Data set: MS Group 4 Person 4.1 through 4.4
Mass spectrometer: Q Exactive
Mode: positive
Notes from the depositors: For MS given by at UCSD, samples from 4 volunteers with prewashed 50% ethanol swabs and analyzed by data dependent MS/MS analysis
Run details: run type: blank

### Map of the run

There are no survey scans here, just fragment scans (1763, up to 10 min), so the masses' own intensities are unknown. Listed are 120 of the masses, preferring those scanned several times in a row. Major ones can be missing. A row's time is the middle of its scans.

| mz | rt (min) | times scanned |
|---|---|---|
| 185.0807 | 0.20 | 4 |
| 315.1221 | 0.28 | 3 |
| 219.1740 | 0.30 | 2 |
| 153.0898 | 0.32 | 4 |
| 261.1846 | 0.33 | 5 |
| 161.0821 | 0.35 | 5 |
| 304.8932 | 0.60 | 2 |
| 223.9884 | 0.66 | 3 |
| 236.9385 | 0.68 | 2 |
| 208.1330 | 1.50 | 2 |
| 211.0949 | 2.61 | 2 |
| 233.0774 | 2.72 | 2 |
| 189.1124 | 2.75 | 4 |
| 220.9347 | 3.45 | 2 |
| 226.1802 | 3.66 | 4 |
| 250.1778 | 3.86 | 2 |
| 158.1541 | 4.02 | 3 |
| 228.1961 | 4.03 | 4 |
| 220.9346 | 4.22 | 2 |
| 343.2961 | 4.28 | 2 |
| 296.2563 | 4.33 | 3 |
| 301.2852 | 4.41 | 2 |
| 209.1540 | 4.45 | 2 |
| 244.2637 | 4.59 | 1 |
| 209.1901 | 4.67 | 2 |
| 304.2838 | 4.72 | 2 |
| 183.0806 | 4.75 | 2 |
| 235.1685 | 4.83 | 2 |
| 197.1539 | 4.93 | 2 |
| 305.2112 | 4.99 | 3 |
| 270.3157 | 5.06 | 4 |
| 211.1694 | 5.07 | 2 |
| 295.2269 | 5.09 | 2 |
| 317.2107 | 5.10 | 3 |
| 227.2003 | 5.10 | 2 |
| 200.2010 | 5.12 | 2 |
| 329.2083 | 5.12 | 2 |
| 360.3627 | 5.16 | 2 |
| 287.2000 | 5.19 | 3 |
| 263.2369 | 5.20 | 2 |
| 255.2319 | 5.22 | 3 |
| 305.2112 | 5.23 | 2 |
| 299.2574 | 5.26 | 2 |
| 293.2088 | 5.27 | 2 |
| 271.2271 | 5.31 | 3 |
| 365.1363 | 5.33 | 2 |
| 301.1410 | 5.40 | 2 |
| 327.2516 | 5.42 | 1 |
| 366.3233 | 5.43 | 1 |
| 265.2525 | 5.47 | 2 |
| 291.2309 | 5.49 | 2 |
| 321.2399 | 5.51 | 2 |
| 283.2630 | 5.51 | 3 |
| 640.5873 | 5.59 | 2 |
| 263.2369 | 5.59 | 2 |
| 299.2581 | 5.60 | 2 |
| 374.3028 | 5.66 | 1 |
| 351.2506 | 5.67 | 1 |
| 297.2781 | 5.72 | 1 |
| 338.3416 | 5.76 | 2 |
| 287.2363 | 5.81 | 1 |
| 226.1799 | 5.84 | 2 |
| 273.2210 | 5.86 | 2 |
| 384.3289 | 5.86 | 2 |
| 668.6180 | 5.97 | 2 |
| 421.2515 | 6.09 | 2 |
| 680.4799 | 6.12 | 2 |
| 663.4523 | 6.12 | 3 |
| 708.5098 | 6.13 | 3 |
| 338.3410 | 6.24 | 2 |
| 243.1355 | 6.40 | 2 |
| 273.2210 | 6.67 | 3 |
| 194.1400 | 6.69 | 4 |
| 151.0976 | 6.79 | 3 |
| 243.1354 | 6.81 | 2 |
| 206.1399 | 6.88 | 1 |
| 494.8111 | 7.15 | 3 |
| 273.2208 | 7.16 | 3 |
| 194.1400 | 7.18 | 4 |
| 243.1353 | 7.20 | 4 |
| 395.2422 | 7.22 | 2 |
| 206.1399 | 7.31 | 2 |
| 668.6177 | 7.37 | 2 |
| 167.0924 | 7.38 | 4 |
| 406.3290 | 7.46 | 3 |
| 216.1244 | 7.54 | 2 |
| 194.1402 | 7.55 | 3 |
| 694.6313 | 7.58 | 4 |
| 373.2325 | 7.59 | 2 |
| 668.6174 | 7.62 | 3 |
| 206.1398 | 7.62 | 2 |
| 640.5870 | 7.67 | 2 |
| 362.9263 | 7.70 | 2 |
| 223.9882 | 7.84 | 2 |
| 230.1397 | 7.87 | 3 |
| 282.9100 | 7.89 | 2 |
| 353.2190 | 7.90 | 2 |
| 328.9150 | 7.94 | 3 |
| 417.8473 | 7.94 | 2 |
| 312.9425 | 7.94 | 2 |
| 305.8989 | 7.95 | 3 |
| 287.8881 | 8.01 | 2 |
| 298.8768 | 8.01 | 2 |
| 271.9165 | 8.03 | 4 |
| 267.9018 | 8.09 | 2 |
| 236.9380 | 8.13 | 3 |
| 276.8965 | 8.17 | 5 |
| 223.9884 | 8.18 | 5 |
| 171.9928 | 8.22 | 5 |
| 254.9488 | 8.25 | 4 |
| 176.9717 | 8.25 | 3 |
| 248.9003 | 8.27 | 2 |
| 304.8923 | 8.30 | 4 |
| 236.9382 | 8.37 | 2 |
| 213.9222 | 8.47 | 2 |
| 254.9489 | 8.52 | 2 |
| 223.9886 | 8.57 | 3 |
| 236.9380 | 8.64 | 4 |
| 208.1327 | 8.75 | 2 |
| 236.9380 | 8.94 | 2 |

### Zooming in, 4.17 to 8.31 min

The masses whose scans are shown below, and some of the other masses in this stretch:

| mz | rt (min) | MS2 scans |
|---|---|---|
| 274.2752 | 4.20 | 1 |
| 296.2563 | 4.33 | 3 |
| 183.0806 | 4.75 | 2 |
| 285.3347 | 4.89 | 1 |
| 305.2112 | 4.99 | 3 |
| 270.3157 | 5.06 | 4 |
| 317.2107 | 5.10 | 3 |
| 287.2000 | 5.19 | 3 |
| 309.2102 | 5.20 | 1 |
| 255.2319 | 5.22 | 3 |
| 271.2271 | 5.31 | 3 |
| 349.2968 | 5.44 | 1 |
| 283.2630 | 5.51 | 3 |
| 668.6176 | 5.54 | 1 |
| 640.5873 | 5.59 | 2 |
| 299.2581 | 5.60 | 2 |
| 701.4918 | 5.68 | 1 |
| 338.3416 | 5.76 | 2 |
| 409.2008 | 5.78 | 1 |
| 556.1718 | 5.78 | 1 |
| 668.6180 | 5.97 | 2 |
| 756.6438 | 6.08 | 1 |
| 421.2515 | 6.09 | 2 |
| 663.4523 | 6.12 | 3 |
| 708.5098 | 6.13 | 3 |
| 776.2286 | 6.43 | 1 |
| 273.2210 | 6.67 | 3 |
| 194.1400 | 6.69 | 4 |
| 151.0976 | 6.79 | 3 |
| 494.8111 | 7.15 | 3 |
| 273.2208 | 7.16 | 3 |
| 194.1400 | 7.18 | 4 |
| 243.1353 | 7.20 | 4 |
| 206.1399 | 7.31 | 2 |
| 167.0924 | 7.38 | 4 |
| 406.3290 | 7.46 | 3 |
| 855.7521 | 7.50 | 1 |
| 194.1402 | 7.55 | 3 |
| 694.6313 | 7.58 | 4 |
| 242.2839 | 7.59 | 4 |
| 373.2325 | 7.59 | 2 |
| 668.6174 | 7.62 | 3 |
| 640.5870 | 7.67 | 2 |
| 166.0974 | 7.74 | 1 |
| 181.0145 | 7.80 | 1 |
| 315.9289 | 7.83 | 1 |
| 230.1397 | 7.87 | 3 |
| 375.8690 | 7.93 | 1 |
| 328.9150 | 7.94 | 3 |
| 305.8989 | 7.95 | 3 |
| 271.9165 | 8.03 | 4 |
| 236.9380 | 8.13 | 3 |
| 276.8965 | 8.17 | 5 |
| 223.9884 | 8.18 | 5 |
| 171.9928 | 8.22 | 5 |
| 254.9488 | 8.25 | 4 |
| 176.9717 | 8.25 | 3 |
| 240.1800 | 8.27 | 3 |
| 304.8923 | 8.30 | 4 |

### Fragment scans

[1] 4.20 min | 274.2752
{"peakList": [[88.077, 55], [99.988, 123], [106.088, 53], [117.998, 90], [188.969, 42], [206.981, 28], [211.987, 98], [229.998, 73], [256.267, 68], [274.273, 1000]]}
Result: Composition C16H36NO2+; not identified further.

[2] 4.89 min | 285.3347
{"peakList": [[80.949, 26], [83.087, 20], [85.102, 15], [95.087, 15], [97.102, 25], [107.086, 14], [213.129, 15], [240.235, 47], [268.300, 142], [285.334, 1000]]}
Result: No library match. No confident formula.

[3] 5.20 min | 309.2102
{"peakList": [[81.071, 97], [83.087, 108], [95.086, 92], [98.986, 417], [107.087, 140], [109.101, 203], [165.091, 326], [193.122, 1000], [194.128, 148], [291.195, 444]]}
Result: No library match. No confident formula. Small ions: 109.101 C8H13+, 95.086 C7H11+, 81.071 C6H9+.

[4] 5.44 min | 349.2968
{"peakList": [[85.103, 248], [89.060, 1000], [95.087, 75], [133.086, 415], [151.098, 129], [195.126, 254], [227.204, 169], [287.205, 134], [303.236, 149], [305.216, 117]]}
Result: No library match. No confident formula. Small ions: 89.060 C4H9O2+.

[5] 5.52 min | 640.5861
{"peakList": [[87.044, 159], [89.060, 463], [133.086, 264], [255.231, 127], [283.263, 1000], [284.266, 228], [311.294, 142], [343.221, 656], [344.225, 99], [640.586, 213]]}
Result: Composition C39H78NO5+; not identified further. A better scan would help confirm this.

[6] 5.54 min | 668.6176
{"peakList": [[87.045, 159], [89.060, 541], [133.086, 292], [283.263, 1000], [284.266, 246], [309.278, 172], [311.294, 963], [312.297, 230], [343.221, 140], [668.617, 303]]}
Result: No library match. No confident formula. Small ions: 89.060 C4H9O2+, 87.045 C4H7O2+.

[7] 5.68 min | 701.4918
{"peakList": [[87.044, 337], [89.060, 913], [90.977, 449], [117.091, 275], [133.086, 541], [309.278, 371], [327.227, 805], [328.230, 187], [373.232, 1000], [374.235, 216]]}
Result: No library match. No confident formula. Small ions: 89.060 C4H9O2+, 87.044 C4H7O2+.

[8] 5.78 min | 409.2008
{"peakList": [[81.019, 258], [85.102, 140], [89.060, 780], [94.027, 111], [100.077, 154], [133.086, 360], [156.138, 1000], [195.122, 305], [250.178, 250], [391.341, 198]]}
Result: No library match. No confident formula. Small ions: 89.060 C4H9O2+, 85.102 C6H13+.

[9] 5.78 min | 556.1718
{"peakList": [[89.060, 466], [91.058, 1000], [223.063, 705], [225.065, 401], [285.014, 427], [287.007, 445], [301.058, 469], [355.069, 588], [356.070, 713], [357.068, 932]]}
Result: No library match. No confident formula. Small ions: 89.060 C4H9O2+.

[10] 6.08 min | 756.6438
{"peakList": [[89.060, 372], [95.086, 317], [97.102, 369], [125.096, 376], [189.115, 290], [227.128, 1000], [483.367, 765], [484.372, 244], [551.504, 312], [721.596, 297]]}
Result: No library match. No confident formula. Small ions: 97.102 C7H13+, 95.086 C7H11+, 89.060 C4H9O2+.

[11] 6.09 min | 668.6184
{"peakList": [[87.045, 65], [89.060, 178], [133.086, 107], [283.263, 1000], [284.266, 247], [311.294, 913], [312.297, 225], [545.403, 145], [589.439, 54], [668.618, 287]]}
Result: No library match. No confident formula. Small ions: 89.060 C4H9O2+, 87.045 C4H7O2+.

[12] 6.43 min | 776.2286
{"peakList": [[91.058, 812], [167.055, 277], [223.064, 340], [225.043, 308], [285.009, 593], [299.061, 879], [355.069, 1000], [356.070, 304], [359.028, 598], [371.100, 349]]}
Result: Reads as siloxane background ion.

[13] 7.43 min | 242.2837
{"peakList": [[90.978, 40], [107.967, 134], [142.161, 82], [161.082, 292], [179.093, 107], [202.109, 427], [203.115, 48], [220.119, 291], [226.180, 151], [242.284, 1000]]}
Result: Ion formula probably C16H36N+. Some main peaks are unassigned, so the spectrum may be mixed.

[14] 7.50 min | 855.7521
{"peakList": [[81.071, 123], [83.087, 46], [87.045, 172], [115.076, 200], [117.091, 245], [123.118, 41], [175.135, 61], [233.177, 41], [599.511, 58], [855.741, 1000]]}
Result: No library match. No confident formula. Small ions: 117.091 C6H13O2+, 115.076 C6H11O2+.

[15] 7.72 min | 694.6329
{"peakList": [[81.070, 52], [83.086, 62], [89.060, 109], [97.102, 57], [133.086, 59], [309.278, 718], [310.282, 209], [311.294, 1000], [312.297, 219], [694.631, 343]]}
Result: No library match. No confident formula. Small ions: 97.102 C7H13+, 89.060 C4H9O2+, 83.086 C6H11+, 81.070 C6H9+.

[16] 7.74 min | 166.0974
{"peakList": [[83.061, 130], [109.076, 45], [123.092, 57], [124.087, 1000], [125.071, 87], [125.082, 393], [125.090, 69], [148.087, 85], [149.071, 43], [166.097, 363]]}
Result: C8H12N3O+; most likely C8H11N3O as [M+H]+. No structure assigned.
Assigned peaks: 166.097: C8H12N3O+ precursor | 149.071: C8H9N2O+ (NH3 lost) | 148.087: C8H10N3+ (H2O lost) | 125.071: C6H9N2O+ (C2H3N lost) | 124.087: C6H10N3+ (C2H2O lost) | 123.092: C7H11N2+ (HNCO lost) | 109.076: C6H9N2+ (C2H3NO lost) | 83.061: C4H7N2+ (C4H5NO lost)
Structure candidates for C8H11N3O [M+H]+, most likely first: 0.09 N-(2,5-dimethylpyrimidin-4-yl)acetamide, CC(=O)Nc1nc(C)ncc1C (in silico) | 0.04 CC(=O)Nc1cnc(C)nc1C (in silico) | 0.04 CC(=O)Nc1nc(C)cnc1C (in silico) | 0.83 something else

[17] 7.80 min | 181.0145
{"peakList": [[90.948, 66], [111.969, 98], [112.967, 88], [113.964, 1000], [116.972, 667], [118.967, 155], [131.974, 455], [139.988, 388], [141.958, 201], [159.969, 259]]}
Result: Reads as inorganic or metal-containing ion.

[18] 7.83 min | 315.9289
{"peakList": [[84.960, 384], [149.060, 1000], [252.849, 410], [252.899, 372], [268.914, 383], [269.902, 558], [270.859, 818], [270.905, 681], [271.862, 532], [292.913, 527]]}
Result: Reads as inorganic or metal-containing ion.

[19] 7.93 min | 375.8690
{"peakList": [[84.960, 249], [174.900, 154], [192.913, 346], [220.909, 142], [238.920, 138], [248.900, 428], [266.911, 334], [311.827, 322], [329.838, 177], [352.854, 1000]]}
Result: Reads as inorganic or metal-containing ion.

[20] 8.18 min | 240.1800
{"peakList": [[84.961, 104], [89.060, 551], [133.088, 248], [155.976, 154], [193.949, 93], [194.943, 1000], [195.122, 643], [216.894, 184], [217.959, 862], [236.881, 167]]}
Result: C10H26NO5+; most likely C10H22O5 as [M+NH4]+. No structure assigned. Some main peaks are unassigned, so the spectrum may be mixed.

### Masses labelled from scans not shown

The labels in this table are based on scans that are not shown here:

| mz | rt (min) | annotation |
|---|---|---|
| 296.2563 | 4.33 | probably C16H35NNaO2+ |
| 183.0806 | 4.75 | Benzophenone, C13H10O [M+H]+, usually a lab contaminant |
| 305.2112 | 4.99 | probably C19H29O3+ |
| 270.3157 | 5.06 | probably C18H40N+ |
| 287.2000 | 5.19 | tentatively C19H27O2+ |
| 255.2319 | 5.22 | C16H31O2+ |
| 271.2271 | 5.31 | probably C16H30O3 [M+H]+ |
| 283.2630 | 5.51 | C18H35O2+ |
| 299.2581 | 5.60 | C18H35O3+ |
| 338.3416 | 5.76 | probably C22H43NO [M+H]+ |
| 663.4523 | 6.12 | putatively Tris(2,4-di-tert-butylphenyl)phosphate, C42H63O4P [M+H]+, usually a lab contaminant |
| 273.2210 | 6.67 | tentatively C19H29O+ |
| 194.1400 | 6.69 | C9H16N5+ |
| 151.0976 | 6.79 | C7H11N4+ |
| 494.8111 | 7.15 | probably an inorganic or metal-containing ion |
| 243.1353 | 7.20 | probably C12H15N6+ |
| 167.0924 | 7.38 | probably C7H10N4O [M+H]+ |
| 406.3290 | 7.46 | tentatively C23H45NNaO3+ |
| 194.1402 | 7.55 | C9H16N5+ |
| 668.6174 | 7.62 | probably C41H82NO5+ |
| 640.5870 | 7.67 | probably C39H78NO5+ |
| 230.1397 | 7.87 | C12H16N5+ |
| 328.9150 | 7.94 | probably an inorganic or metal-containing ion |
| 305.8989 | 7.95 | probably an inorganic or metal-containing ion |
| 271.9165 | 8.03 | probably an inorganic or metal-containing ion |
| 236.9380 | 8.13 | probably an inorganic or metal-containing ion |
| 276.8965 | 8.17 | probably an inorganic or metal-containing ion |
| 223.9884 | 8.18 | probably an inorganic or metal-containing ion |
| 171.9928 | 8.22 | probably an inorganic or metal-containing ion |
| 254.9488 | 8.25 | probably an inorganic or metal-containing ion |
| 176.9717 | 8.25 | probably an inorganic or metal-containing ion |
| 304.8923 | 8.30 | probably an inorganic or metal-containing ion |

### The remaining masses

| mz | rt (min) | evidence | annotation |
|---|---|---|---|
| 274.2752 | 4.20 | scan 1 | probably C16H36NO2+ |
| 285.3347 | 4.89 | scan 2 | unknown |
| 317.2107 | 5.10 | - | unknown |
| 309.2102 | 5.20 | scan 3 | unknown |
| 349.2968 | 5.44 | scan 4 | unknown |
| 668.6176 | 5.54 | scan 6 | unknown |
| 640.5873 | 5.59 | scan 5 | probably C39H78NO5+ |
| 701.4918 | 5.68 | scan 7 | unknown |
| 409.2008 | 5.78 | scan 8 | unknown |
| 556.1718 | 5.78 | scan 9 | unknown |
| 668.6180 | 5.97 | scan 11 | unknown |
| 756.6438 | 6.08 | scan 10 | unknown |
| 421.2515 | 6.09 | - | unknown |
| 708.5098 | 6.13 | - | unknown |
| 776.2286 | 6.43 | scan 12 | probably a siloxane background ion |
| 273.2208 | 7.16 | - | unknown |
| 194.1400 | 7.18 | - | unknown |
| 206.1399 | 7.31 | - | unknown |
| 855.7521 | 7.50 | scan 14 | unknown |
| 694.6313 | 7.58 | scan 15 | unknown |
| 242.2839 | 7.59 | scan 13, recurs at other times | tentatively C16H36N+ (the spectrum may be mixed) (perhaps background, or a peak's tail) |
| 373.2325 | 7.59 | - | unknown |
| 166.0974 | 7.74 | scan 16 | probably C8H11N3O [M+H]+ |
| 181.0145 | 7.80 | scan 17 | probably an inorganic or metal-containing ion |
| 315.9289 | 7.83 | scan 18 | probably an inorganic or metal-containing ion |
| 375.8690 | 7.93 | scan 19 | probably an inorganic or metal-containing ion |
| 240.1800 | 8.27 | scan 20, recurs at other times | probably C10H22O5 [M+NH4]+ (the spectrum may be mixed) (perhaps background, or a peak's tail) |